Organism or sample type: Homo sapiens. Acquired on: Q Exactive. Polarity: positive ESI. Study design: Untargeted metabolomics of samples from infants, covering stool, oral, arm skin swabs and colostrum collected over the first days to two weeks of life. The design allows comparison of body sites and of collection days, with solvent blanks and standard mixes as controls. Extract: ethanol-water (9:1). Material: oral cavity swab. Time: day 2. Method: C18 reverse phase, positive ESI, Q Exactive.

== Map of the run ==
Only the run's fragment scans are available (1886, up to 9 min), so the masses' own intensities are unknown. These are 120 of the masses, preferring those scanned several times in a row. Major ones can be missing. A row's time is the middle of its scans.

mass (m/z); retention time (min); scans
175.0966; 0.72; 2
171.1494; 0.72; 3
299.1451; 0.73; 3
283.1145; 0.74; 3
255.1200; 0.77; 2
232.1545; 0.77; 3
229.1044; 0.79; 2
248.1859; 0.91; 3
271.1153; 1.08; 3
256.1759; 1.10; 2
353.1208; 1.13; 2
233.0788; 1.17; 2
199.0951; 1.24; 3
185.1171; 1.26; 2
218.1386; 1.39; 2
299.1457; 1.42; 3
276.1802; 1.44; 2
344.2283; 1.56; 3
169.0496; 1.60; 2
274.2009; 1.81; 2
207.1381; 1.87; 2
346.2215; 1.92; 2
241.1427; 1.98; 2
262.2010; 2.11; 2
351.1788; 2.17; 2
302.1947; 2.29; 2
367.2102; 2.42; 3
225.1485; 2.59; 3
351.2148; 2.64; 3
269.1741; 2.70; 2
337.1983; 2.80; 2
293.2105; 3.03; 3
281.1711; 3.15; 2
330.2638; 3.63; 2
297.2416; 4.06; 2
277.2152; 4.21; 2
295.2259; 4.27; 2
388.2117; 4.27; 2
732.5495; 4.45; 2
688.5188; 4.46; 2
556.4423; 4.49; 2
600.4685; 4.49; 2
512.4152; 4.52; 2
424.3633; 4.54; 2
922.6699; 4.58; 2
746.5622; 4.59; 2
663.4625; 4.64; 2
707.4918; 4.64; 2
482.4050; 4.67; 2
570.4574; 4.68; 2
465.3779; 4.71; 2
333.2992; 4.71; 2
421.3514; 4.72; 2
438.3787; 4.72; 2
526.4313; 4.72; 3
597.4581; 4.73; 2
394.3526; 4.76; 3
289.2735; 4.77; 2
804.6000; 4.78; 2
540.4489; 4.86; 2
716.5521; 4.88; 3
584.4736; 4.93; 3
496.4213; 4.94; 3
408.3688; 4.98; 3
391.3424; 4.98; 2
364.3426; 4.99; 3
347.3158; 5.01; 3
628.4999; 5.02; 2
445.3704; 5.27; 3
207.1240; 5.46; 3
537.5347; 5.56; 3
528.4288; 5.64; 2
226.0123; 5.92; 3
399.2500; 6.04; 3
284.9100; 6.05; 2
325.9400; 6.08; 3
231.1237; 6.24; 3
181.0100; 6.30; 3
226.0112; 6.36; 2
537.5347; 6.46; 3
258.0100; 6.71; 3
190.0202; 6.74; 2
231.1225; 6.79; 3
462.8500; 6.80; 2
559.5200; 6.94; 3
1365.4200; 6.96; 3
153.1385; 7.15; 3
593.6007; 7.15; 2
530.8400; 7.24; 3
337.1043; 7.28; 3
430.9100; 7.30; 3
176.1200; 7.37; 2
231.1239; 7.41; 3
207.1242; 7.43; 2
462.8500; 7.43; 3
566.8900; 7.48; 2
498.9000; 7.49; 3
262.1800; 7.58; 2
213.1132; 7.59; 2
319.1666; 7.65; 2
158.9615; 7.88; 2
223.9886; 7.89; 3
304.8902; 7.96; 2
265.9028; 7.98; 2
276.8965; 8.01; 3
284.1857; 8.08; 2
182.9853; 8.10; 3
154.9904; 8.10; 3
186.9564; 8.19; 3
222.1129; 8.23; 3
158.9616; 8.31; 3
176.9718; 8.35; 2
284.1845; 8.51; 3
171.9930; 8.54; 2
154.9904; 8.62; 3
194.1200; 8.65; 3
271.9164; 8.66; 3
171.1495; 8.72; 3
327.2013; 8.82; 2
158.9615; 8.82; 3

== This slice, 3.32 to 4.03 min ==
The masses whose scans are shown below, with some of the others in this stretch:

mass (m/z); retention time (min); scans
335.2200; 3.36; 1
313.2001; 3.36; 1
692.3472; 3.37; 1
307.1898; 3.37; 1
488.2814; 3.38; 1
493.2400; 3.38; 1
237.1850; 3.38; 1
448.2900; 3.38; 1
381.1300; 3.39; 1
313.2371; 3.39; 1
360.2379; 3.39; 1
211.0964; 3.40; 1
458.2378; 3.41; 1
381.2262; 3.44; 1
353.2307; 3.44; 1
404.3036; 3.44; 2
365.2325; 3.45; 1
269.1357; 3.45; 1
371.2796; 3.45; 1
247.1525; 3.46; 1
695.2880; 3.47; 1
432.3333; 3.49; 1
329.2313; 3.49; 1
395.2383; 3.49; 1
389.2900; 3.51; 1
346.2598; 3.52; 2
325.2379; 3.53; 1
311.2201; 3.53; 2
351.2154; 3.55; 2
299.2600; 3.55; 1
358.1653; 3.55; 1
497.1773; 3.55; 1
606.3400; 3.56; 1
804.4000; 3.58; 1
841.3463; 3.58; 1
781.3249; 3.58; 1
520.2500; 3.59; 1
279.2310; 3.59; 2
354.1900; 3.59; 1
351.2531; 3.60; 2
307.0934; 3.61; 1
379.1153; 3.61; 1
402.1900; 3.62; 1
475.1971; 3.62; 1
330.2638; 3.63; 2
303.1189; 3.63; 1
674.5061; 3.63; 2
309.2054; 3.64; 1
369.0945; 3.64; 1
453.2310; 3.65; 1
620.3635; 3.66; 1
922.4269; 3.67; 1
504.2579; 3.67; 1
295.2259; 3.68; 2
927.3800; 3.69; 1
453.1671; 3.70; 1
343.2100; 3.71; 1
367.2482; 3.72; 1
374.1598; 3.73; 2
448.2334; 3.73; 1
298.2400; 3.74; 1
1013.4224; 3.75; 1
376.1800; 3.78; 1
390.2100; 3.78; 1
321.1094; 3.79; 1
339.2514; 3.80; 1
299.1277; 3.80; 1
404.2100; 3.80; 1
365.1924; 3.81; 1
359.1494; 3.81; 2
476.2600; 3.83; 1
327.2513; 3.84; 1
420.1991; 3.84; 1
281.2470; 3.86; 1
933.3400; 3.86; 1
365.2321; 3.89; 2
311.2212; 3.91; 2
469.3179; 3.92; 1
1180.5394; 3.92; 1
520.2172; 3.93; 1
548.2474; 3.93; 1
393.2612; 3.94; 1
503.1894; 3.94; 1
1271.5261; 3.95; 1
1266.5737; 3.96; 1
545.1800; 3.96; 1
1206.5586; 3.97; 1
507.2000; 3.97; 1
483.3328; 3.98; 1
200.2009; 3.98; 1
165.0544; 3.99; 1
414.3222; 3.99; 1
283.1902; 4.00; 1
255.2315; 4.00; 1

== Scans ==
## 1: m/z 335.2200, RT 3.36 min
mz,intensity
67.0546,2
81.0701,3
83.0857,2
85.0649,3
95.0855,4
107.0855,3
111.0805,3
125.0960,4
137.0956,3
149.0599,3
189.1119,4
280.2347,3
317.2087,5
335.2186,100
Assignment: Best ion formula, uncertain: C18H32NaO4+. Estimated probability 0.87.
Peak assignments: m/z 335.2186 C18H32NaO4+ (precursor); m/z 317.2087 C18H30NaO3+; m/z 189.1119 C9H17O4+; m/z 149.0599 C9H9O2+; m/z 137.0956 C9H13O+; m/z 125.0960 C8H13O+; m/z 111.0805 C7H11O+; m/z 107.0855 C8H11+; m/z 95.0855 C7H11+; m/z 85.0649 C5H9O+; m/z 83.0857 C6H11+; m/z 81.0701 C6H9+; m/z 67.0546 C5H7+

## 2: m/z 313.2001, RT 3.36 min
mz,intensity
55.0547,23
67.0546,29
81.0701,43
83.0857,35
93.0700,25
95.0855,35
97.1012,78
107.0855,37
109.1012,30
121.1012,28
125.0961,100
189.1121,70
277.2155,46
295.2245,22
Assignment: Best ion formula, uncertain: C17H29O5+. Estimated probability 0.88.
Peak assignments: m/z 189.1121 C9H17O4+; m/z 125.0961 C8H13O+; m/z 121.1012 C9H13+; m/z 109.1012 C8H13+; m/z 107.0855 C8H11+; m/z 97.1012 C7H13+; m/z 95.0855 C7H11+; m/z 93.0700 C7H9+; m/z 83.0857 C6H11+; m/z 81.0701 C6H9+; m/z 67.0546 C5H7+; m/z 55.0547 C4H7+

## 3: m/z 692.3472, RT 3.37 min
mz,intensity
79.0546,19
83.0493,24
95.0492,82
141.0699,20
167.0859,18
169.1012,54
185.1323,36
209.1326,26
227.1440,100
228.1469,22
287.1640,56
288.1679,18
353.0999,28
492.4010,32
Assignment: Low-mass fragments fit 169.1012 C13H13+, 141.0699 C11H9+, 79.0546 C6H7+. Ranked ion formulas (unconfirmed): C30H55NNaO15+, score 0.12.

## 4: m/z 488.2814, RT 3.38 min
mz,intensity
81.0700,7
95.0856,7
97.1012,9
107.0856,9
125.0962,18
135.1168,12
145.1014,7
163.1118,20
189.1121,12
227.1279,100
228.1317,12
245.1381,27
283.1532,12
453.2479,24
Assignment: Low-mass fragments fit 145.1014 C11H13+, 135.1168 C10H15+, 107.0856 C8H11+, 97.1012 C7H13+, 95.0856 C7H11+, 81.0700 C6H9+.

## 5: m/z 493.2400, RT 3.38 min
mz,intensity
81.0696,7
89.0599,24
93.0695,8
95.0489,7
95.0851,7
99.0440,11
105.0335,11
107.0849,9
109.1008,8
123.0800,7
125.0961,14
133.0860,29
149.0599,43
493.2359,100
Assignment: Low-mass fragments fit 109.1008 C8H13+, 95.0851 C7H11+, 93.0695 C7H9+, 89.0599 C4H9O2+, 81.0696 C6H9+. Ranked ion formulas (unconfirmed): C21H37N2O11+, score 0.17.

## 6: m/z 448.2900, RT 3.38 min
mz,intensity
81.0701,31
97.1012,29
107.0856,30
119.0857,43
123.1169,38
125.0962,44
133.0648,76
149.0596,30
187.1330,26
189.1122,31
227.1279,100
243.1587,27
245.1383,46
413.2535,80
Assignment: Best ion formula, uncertain: C22H42NO8+.
Peak assignments: m/z 413.2535 C22H37O7+; m/z 245.1383 C12H21O5+; m/z 243.1587 C13H23O4+; m/z 227.1279 C12H19O4+; m/z 189.1122 C9H17O4+; m/z 187.1330 C10H19O3+; m/z 149.0596 C9H9O2+; m/z 133.0648 C9H9O+; m/z 125.0962 C8H13O+; m/z 123.1169 C9H15+; m/z 119.0857 C9H11+; m/z 107.0856 C8H11+; m/z 97.1012 C7H13+; m/z 81.0701 C6H9+

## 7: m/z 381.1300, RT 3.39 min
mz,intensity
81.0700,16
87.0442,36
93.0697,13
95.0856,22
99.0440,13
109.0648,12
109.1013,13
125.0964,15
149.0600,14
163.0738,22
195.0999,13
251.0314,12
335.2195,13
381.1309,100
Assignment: Best ion formula, uncertain: C20H22NaO6+. This spectrum alone may not be enough to confirm it. Estimated probability 0.56.
Peak assignments: m/z 381.1309 C20H22NaO6+ (precursor); m/z 251.0314 C13H8NaO4+; m/z 195.0999 C9H16NaO3+; m/z 163.0738 C8H12NaO2+; m/z 149.0600 C9H9O2+; m/z 125.0964 C8H13O+; m/z 109.1013 C8H13+; m/z 109.0648 C7H9O+; m/z 99.0440 C5H7O2+; m/z 95.0856 C7H11+; m/z 93.0697 C7H9+; m/z 87.0442 C4H7O2+; m/z 81.0700 C6H9+

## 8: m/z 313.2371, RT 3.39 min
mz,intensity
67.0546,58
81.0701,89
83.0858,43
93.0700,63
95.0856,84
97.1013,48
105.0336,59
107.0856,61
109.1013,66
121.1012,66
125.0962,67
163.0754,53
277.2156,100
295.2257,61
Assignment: Level 3: related to the [M+H]+ ion of Protolichesterinic acid, C=C1C(=O)OC(CCCCCCCCCCCCC)C1C(=O)O, with -C (-12.0000 Da). So [M+H]+ of C18H32O4. Treat the relationship as a lead only.
Peak assignments: m/z 295.2257 C18H31O3+; m/z 277.2156 C18H29O2+; m/z 163.0754 C10H11O2+; m/z 121.1012 C9H13+; m/z 109.1013 C8H13+; m/z 107.0856 C8H11+; m/z 97.1013 C7H13+; m/z 95.0856 C7H11+; m/z 93.0700 C7H9+; m/z 83.0858 C6H11+; m/z 81.0701 C6H9+; m/z 67.0546 C5H7+

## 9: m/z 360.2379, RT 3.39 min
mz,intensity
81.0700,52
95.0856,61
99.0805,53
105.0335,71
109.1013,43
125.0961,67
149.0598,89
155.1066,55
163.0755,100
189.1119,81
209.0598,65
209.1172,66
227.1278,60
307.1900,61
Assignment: Ion C18H34NO6+, likely [M+NH4]+ of C18H30O6; structure open. Estimated probability 0.76.
Peak assignments: m/z 307.1900 C18H27O4+; m/z 227.1278 C12H19O4+; m/z 189.1119 C9H17O4+; m/z 163.0755 C10H11O2+; m/z 155.1066 C9H15O2+; m/z 149.0598 C9H9O2+; m/z 125.0961 C8H13O+; m/z 109.1013 C8H13+; m/z 105.0335 C7H5O+; m/z 99.0805 C6H11O+; m/z 95.0856 C7H11+; m/z 81.0700 C6H9+

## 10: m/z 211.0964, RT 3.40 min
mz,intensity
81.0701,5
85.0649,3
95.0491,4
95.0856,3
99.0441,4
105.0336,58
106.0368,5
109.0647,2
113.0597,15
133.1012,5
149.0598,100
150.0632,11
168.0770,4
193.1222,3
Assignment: [M+H]+ of C11H14O4; a weak lead is 2-(2-Hydroxyethoxy)ethyl benzoate, O=C(OCCOCCO)c1ccccc1 or something close to it. Estimated probability 0.52. Class: Benzene and substituted derivatives.
Possible structures for C11H14O4 [M+H]+ (probability): 43% 2-(2-Hydroxyethoxy)ethyl benzoate, O=C(OCCOCCO)c1ccccc1; 57% other
Peak assignments: m/z 149.0598 C9H9O2+; m/z 133.1012 C10H13+; m/z 113.0597 C6H9O2+; m/z 105.0336 C7H5O+; m/z 95.0491 C6H7O+; m/z 81.0701 C6H9+

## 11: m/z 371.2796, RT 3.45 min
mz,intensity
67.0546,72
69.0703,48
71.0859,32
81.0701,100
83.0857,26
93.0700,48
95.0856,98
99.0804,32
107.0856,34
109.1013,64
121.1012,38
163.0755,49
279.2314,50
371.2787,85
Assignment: Composition C21H39O5+; not identified further. Estimated probability 0.99.
Peak assignments: m/z 371.2787 C21H39O5+ (precursor); m/z 279.2314 C18H31O2+; m/z 163.0755 C10H11O2+; m/z 121.1012 C9H13+; m/z 109.1013 C8H13+; m/z 107.0856 C8H11+; m/z 99.0804 C6H11O+; m/z 95.0856 C7H11+; m/z 93.0700 C7H9+; m/z 83.0857 C6H11+; m/z 81.0701 C6H9+; m/z 71.0859 C5H11+; m/z 69.0703 C5H9+; m/z 67.0546 C5H7+

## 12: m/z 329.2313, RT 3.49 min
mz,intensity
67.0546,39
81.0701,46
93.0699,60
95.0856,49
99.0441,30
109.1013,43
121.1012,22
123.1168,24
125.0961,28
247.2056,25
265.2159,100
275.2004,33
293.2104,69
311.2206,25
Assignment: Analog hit: Nephromopsic acid | CCCCCCCCCCCCCC1OC(=O)C(C)C1C(=O)O | [M+H]+ | delta +1.9793 | +O -CH2. Likely C18H32O5, observed as [M+H]+. The formula is firmer than the structure.
Peak assignments: m/z 311.2206 C18H31O4+; m/z 293.2104 C18H29O3+; m/z 275.2004 C18H27O2+; m/z 265.2159 C17H29O2+; m/z 247.2056 C17H27O+; m/z 125.0961 C8H13O+; m/z 123.1168 C9H15+; m/z 121.1012 C9H13+; m/z 109.1013 C8H13+; m/z 99.0441 C5H7O2+; m/z 95.0856 C7H11+; m/z 93.0699 C7H9+; m/z 81.0701 C6H9+; m/z 67.0546 C5H7+

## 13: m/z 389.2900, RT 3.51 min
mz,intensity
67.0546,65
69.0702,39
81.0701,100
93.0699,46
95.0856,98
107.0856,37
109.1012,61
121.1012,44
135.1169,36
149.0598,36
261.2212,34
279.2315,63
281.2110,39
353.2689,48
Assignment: Ion C21H41O6+, likely [M+H]+ of C21H40O6; structure open. Estimated probability 0.96.
Peak assignments: m/z 353.2689 C21H37O4+; m/z 279.2315 C18H31O2+; m/z 261.2212 C18H29O+; m/z 149.0598 C9H9O2+; m/z 135.1169 C10H15+; m/z 121.1012 C9H13+; m/z 109.1012 C8H13+; m/z 107.0856 C8H11+; m/z 95.0856 C7H11+; m/z 93.0699 C7H9+; m/z 81.0701 C6H9+; m/z 69.0702 C5H9+; m/z 67.0546 C5H7+

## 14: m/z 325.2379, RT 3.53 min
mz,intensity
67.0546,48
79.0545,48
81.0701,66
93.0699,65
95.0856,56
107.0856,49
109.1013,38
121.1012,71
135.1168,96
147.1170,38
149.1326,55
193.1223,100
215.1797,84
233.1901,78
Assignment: Probably MG 16:3, C19H32O4, as [M+H]+. Estimated probability 0.84.
Peak assignments: m/z 233.1901 C16H25O+; m/z 215.1797 C16H23+; m/z 193.1223 C12H17O2+; m/z 149.1326 C11H17+; m/z 147.1170 C11H15+; m/z 135.1168 C10H15+; m/z 121.1012 C9H13+; m/z 109.1013 C8H13+; m/z 107.0856 C8H11+; m/z 95.0856 C7H11+; m/z 93.0699 C7H9+; m/z 81.0701 C6H9+; m/z 79.0545 C6H7+; m/z 67.0546 C5H7+

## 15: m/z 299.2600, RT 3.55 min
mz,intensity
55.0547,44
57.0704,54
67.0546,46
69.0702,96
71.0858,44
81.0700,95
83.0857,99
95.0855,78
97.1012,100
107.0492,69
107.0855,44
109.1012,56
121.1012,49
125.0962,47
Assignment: Best ion formula, uncertain: C18H35O3+. This scan alone may not settle the call. Estimated probability 0.75.
Peak assignments: m/z 125.0962 C8H13O+; m/z 121.1012 C9H13+; m/z 109.1012 C8H13+; m/z 107.0855 C8H11+; m/z 107.0492 C7H7O+; m/z 97.1012 C7H13+; m/z 95.0855 C7H11+; m/z 83.0857 C6H11+; m/z 81.0700 C6H9+; m/z 71.0858 C5H11+; m/z 69.0702 C5H9+; m/z 67.0546 C5H7+; m/z 57.0704 C4H9+; m/z 55.0547 C4H7+

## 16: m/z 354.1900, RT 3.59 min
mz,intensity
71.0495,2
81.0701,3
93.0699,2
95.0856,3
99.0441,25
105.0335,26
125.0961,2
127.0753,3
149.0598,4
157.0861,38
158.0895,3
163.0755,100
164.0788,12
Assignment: Ion C18H28NO6+, likely [M+NH4]+ of C18H24O6; structure open. Estimated probability 0.97. Class: Benzene and substituted derivatives.
Peak assignments: m/z 163.0755 C10H11O2+; m/z 157.0861 C8H13O3+; m/z 149.0598 C9H9O2+; m/z 105.0335 C7H5O+; m/z 99.0441 C5H7O2+

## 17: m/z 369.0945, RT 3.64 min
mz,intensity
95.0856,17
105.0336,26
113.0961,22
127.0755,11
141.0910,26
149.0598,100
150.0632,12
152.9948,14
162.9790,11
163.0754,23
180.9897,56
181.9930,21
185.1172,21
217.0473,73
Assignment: Ion C18H18NaO7+, likely [M+Na]+ of C18H18O7; structure open. Another ion of the same compound would help confirm this. Estimated probability 0.91.
Peak assignments: m/z 217.0473 C10H10NaO4+; m/z 163.0754 C10H11O2+; m/z 149.0598 C9H9O2+; m/z 141.0910 C8H13O2+; m/z 127.0755 C7H11O2+; m/z 113.0961 C7H13O+; m/z 105.0336 C7H5O+; m/z 95.0856 C7H11+

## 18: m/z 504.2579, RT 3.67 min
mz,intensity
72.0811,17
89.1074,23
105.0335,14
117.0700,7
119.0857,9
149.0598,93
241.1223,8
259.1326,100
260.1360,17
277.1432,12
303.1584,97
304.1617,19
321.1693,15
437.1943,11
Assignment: Low-mass fragments fit 119.0857 C9H11+, 117.0700 C9H9+, 89.1074 C4H13N2+, 72.0811 C4H10N+.

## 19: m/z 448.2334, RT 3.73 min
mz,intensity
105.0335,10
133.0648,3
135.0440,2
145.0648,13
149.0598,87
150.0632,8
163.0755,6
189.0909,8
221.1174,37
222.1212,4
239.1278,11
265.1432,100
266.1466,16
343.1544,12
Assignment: Ion C24H34NO7+, likely [M+NH4]+ of C24H30O7; structure open. Estimated probability 0.97.
Peak assignments: m/z 343.1544 C20H23O5+; m/z 265.1432 C15H21O4+; m/z 239.1278 C13H19O4+; m/z 221.1174 C13H17O3+; m/z 189.0909 C12H13O2+; m/z 163.0755 C10H11O2+; m/z 149.0598 C9H9O2+; m/z 145.0648 C10H9O+; m/z 105.0335 C7H5O+

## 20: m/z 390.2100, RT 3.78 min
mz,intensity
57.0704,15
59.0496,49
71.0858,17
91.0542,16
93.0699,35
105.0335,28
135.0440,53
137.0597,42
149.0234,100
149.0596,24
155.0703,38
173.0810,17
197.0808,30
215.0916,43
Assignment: Ion C18H32NO8+, likely [M+NH4]+ of C18H28O8; structure open. Estimated probability 0.99.
Peak assignments: m/z 215.0916 C10H15O5+; m/z 197.0808 C10H13O4+; m/z 173.0810 C8H13O4+; m/z 155.0703 C8H11O3+; m/z 149.0596 C9H9O2+; m/z 149.0234 C8H5O3+; m/z 137.0597 C8H9O2+; m/z 135.0440 C8H7O2+; m/z 105.0335 C7H5O+; m/z 93.0699 C7H9+; m/z 91.0542 C7H7+; m/z 71.0858 C5H11+; m/z 59.0496 C3H7O+; m/z 57.0704 C4H9+

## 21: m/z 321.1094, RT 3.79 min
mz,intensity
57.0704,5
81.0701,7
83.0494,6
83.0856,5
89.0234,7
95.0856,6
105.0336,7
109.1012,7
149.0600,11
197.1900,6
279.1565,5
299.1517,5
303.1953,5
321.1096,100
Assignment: Ion C18H18NaO4+, likely [M+Na]+ of C18H18O4; structure open. Another ion of the same compound would help confirm this. Estimated probability 0.91.
Peak assignments: m/z 321.1096 C18H18NaO4+ (precursor); m/z 149.0600 C9H9O2+; m/z 109.1012 C8H13+; m/z 105.0336 C7H5O+; m/z 95.0856 C7H11+; m/z 89.0234 C3H5O3+; m/z 83.0856 C6H11+; m/z 83.0494 C5H7O+; m/z 81.0701 C6H9+; m/z 57.0704 C4H9+

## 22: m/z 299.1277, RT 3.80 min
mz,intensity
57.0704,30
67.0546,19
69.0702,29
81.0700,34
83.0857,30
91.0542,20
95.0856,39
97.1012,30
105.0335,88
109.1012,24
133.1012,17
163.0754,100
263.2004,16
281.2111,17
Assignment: Elutes with scan 21, and together they fit one molecule, C18H18O4, as [M+Na]+ there and [M+H]+ here. That would make the ion C18H19O4+.
Peak assignments: m/z 163.0754 C10H11O2+; m/z 133.1012 C10H13+; m/z 109.1012 C8H13+; m/z 105.0335 C7H5O+; m/z 97.1012 C7H13+; m/z 95.0856 C7H11+; m/z 91.0542 C7H7+; m/z 83.0857 C6H11+; m/z 81.0700 C6H9+; m/z 69.0702 C5H9+; m/z 67.0546 C5H7+; m/z 57.0704 C4H9+

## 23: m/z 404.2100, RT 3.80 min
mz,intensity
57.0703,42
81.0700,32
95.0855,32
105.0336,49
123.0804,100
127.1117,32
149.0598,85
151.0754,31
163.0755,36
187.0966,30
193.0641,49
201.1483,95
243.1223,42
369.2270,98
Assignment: Ion C22H30NO6+, likely [M+NH4]+ of C22H26O6; structure open. Estimated probability 0.95.
Peak assignments: m/z 243.1223 C12H19O5+; m/z 201.1483 C11H21O3+; m/z 193.0641 C14H9O+; m/z 187.0966 C9H15O4+; m/z 163.0755 C10H11O2+; m/z 151.0754 C9H11O2+; m/z 149.0598 C9H9O2+; m/z 127.1117 C8H15O+; m/z 123.0804 C8H11O+; m/z 105.0336 C7H5O+; m/z 95.0855 C7H11+; m/z 81.0700 C6H9+; m/z 57.0703 C4H9+

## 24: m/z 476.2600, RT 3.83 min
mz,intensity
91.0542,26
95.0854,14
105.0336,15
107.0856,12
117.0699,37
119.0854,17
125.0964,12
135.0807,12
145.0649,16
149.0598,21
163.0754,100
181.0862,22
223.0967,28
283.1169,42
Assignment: Low-mass fragments fit 119.0854 C9H11+, 117.0699 C9H9+, 107.0856 C8H11+, 95.0854 C7H11+, 91.0542 C7H7+.

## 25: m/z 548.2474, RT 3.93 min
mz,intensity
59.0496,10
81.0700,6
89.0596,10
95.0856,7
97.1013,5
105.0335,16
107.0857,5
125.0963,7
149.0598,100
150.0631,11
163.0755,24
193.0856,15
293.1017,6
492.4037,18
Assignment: Best ion formula, uncertain: C28H38NO10+. Estimated probability 0.57.
Peak assignments: m/z 293.1017 C15H17O6+; m/z 193.0856 C11H13O3+; m/z 163.0755 C10H11O2+; m/z 149.0598 C9H9O2+; m/z 125.0963 C8H13O+; m/z 107.0857 C8H11+; m/z 105.0335 C7H5O+; m/z 97.1013 C7H13+; m/z 95.0856 C7H11+; m/z 89.0596 C4H9O2+; m/z 81.0700 C6H9+; m/z 59.0496 C3H7O+

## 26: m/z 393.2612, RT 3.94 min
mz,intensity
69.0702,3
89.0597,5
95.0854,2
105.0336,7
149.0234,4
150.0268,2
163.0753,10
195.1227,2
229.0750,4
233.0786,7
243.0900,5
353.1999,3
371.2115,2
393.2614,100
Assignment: Ion C21H38NaO5+, likely [M+Na]+ of C21H38O5; structure open. This scan alone may not settle the call. Estimated probability 0.75.
Peak assignments: m/z 393.2614 C21H38NaO5+ (precursor); m/z 195.1227 C8H19O5+; m/z 163.0753 C10H11O2+; m/z 105.0336 C7H5O+; m/z 95.0854 C7H11+; m/z 69.0702 C5H9+

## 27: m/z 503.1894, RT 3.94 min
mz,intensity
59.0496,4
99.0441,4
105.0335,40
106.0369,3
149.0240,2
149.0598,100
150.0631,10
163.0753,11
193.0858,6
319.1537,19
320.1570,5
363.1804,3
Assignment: Ion C26H31O10+, likely [M+H]+ of C26H30O10; structure open. This scan alone may not settle the call. Estimated probability 0.74.
Possible structures for C26H30O10 [M+H]+ (probability): 12% O=C(CCC(=O)OCCOCCOC(=O)c1ccccc1)OCCOCCOC(=O)c1ccccc1 (in silico); 88% other
Peak assignments: m/z 319.1537 C18H23O5+; m/z 193.0858 C11H13O3+; m/z 163.0753 C10H11O2+; m/z 149.0598 C9H9O2+; m/z 105.0335 C7H5O+; m/z 99.0441 C5H7O2+; m/z 59.0496 C3H7O+

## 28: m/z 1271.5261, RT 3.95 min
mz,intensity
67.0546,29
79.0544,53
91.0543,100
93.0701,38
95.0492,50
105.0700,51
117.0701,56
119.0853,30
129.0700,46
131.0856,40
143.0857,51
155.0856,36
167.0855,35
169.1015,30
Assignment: Low-mass fragments fit 169.1015 C13H13+, 155.0856 C12H11+, 143.0857 C11H11+, 131.0856 C10H11+, 129.0700 C10H9+, 119.0853 C9H11+, 117.0701 C9H9+, 105.0700 C8H9+, 93.0701 C7H9+, 91.0543 C7H7+, 79.0544 C6H7+, 67.0546 C5H7+.

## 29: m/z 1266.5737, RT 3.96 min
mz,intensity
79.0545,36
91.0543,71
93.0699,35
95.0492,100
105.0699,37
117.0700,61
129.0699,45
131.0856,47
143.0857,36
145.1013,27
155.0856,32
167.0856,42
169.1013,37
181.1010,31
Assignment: Low-mass fragments fit 169.1013 C13H13+, 155.0856 C12H11+, 145.1013 C11H13+, 143.0857 C11H11+, 131.0856 C10H11+, 129.0699 C10H9+, 117.0700 C9H9+, 105.0699 C8H9+, 93.0699 C7H9+, 91.0543 C7H7+, 79.0545 C6H7+.

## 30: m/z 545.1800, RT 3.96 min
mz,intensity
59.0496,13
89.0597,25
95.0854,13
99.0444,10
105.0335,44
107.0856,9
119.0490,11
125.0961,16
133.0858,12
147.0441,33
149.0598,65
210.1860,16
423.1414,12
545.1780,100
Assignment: Low-mass fragments fit 107.0856 C8H11+, 95.0854 C7H11+, 89.0597 C4H9O2+, 59.0496 C3H7O+. Ranked ion formulas (unconfirmed): C31H29O9+, score 0.32.

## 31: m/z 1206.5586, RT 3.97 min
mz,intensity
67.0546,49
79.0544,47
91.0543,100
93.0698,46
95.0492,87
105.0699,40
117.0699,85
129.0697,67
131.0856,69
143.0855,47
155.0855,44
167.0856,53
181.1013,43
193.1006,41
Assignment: Low-mass fragments fit 155.0855 C12H11+, 143.0855 C11H11+, 131.0856 C10H11+, 129.0697 C10H9+, 117.0699 C9H9+, 105.0699 C8H9+, 93.0698 C7H9+, 91.0543 C7H7+, 79.0544 C6H7+, 67.0546 C5H7+.

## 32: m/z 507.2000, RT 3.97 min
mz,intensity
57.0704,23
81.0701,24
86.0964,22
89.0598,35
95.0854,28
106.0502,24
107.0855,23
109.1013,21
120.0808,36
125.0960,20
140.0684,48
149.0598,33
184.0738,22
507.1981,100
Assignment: Low-mass fragments fit 120.0808 C8H10N+, 109.1013 C8H13+, 107.0855 C8H11+, 106.0502 C3H8NO3+, 95.0854 C7H11+, 89.0598 C4H9O2+, 86.0964 C5H12N+, 81.0701 C6H9+, 57.0704 C4H9+.

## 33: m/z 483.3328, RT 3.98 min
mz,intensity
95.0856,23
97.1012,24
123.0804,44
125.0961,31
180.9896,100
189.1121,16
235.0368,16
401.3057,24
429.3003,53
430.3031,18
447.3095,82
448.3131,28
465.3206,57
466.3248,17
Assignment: Best ion formula, uncertain: C27H47O7+. This scan alone may not settle the call. Estimated probability 0.84.
Peak assignments: m/z 465.3206 C27H45O6+; m/z 447.3095 C27H43O5+; m/z 429.3003 C27H41O4+; m/z 401.3057 C26H41O3+; m/z 189.1121 C9H17O4+; m/z 125.0961 C8H13O+; m/z 123.0804 C8H11O+; m/z 97.1012 C7H13+; m/z 95.0856 C7H11+

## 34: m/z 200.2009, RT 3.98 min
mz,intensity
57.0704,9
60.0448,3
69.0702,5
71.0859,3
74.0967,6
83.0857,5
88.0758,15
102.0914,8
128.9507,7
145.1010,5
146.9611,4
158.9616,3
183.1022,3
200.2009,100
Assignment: [M+H]+ of C12H25NO; a weak lead is Dodecanamide, CCCCCCCCCCCC(N)=O or something close to it. Estimated probability 0.59.
Peak assignments: m/z 200.2009 C12H26NO+ (precursor); m/z 102.0914 C5H12NO+; m/z 88.0758 C4H10NO+; m/z 83.0857 C6H11+; m/z 74.0967 C4H12N+; m/z 71.0859 C5H11+; m/z 69.0702 C5H9+; m/z 60.0448 C2H6NO+; m/z 57.0704 C4H9+

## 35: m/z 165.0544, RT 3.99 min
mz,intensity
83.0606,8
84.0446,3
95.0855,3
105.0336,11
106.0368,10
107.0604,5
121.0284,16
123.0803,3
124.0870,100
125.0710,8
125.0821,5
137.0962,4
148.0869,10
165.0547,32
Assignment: Best ion formula, uncertain: C9H9O3+. Some main peaks are unassigned, so the spectrum may be mixed.

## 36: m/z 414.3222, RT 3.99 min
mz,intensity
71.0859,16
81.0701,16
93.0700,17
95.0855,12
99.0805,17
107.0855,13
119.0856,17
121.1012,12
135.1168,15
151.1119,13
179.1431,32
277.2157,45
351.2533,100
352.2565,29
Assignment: Best ion formula, uncertain: C23H44NO5+. This scan alone may not settle the call. Estimated probability 0.87.
Peak assignments: m/z 351.2533 C21H35O4+; m/z 179.1431 C12H19O+; m/z 151.1119 C10H15O+; m/z 135.1168 C10H15+; m/z 121.1012 C9H13+; m/z 119.0856 C9H11+; m/z 107.0855 C8H11+; m/z 99.0805 C6H11O+; m/z 95.0855 C7H11+; m/z 93.0700 C7H9+; m/z 81.0701 C6H9+; m/z 71.0859 C5H11+

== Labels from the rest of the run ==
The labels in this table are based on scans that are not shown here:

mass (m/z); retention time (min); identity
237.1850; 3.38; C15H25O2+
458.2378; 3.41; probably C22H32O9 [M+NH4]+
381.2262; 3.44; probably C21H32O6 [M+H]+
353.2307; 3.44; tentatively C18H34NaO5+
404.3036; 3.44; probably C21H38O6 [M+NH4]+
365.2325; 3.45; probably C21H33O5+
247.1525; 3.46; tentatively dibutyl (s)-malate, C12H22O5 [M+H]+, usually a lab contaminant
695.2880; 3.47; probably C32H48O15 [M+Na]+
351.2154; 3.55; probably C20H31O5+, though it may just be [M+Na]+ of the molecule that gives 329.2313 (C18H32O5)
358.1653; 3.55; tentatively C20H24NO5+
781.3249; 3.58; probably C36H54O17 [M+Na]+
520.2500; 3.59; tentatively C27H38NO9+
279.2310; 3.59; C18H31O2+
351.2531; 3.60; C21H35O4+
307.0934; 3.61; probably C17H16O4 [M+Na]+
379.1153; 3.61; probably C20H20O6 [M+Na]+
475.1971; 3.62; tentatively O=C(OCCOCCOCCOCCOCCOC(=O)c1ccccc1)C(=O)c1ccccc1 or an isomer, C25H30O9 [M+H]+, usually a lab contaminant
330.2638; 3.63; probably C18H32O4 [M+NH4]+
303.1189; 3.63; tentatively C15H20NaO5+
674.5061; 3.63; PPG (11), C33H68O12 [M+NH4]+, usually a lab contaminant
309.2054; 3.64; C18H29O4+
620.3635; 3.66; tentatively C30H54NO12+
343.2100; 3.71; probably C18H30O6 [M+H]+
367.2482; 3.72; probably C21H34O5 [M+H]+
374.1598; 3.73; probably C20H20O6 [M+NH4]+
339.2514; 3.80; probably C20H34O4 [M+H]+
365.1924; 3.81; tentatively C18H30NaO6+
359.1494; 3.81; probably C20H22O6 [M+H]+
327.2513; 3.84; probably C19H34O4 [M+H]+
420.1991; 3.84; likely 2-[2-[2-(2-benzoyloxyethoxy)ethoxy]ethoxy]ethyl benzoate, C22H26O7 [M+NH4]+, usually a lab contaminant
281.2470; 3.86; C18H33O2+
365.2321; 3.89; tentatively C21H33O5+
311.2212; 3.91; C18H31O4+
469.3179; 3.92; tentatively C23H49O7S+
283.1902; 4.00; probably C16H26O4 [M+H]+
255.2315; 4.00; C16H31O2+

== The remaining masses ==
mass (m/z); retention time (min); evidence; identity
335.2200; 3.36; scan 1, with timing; probably [M+Na]+ of the molecule that gives 313.2371 (C18H32O4)
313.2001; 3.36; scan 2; tentatively C17H29O5+
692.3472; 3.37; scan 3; unassigned
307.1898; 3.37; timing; probably [M+H-2H2O]+ of the molecule that gives 360.2379 (C18H30O6)
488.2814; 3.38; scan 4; unassigned
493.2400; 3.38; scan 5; unassigned
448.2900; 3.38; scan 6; tentatively C22H42NO8+
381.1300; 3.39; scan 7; tentatively C20H22NaO6+
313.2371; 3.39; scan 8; probably C18H32O4 [M+H]+
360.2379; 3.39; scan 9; probably C18H30O6 [M+NH4]+
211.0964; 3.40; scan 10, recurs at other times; tentatively 2-(2-Hydroxyethoxy)ethyl benzoate or an isomer, C11H14O4 [M+H]+, usually a lab contaminant (perhaps background, or a peak's tail)
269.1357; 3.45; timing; probably [M+Na]+ of the molecule that gives 247.1525 (tentatively dibutyl (s)-malate), usually a lab contaminant
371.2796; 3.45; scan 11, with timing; probably [M+H-H2O]+ of the molecule that gives 389.2900 (C21H40O6)
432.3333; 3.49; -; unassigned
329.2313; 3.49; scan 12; probably C18H32O5 [M+H]+
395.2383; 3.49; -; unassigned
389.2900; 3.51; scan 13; probably C21H40O6 [M+H]+
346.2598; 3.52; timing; probably [M+NH4]+ of the molecule that gives 329.2313 (C18H32O5)
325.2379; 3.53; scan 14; likely MG 16:3, C19H32O4 [M+H]+
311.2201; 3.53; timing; probably [M+H-H2O]+ of the molecule that gives 329.2313 (C18H32O5)
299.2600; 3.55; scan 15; tentatively C18H35O3+
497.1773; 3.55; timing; probably [M+Na]+ of the molecule that gives 475.1971 (C25H30O9), usually a lab contaminant
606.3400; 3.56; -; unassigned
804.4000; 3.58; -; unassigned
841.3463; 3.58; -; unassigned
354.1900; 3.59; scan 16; probably C18H24O6 [M+NH4]+
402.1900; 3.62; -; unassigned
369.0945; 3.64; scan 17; probably C18H18O7 [M+Na]+
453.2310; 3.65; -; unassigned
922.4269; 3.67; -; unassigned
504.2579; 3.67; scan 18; unassigned
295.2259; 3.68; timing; probably [M+H-H2O]+ of the molecule that gives 330.2638 (C18H32O4)
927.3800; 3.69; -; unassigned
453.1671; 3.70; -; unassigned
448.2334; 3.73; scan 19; probably C24H30O7 [M+NH4]+
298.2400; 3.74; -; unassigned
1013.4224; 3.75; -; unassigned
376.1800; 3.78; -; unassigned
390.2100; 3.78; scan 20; probably C18H28O8 [M+NH4]+
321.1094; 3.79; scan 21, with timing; probably [M+Na]+ of the molecule that gives 299.1277 (C18H18O4)
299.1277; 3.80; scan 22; probably C18H18O4 [M+H]+
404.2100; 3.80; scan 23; probably C22H26O6 [M+NH4]+
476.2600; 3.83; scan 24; unassigned
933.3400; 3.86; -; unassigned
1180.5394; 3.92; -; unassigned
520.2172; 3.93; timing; probably [M+NH4]+ of the molecule that gives 503.1894 (C26H30O10)
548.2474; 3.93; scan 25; tentatively C28H38NO10+
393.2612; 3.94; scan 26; probably C21H38O5 [M+Na]+
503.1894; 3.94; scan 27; probably C26H30O10 [M+H]+
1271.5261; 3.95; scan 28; unassigned
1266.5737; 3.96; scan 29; unassigned
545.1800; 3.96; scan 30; unassigned
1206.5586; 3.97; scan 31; unassigned
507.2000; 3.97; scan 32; unassigned
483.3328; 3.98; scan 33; tentatively C27H47O7+
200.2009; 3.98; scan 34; tentatively Dodecanamide or an isomer, C12H25NO [M+H]+, usually a lab contaminant
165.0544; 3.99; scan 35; tentatively C9H9O3+ (the spectrum may be mixed)
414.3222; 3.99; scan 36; tentatively C23H44NO5+

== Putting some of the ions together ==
- At 3.39 min, 2 masses probably come from one molecule, C18H32O4: 313.2371 [M+H]+ and 335.2200 [M+Na]+.
- At 3.39 min, 2 masses probably come from one molecule, C18H30O6: 360.2379 [M+NH4]+ and 307.1898 [M+H-2H2O]+.
- At 3.46 min, 2 masses probably come from one molecule, tentatively dibutyl (s)-malate (C12H22O5), usually a lab contaminant: 247.1525 [M+H]+ and 269.1357 [M+Na]+.
- At 3.49 min, 3 masses probably come from one molecule, C18H32O5: 329.2313 [M+H]+, 346.2598 [M+NH4]+ and 311.2201 [M+H-H2O]+.
- At 3.51 min, 2 masses probably come from one molecule, C21H40O6: 389.2900 [M+H]+ and 371.2796 [M+H-H2O]+.
- At 3.62 min, 2 masses probably come from one molecule, tentatively O=C(OCCOCCOCCOCCOCCOC(=O)c1ccccc1)C(=O)c1ccccc1 or an isomer (C25H30O9), usually a lab contaminant: 475.1971 [M+H]+ and 497.1773 [M+Na]+.
- At 3.63 min, 2 masses probably come from one molecule, C18H32O4: 330.2638 [M+NH4]+ and 295.2259 [M+H-H2O]+.
- At 3.80 min, 2 masses probably come from one molecule, C18H18O4: 299.1277 [M+H]+ and 321.1094 [M+Na]+.
- At 3.94 min, 2 masses probably come from one molecule, C26H30O10: 503.1894 [M+H]+ and 520.2172 [M+NH4]+.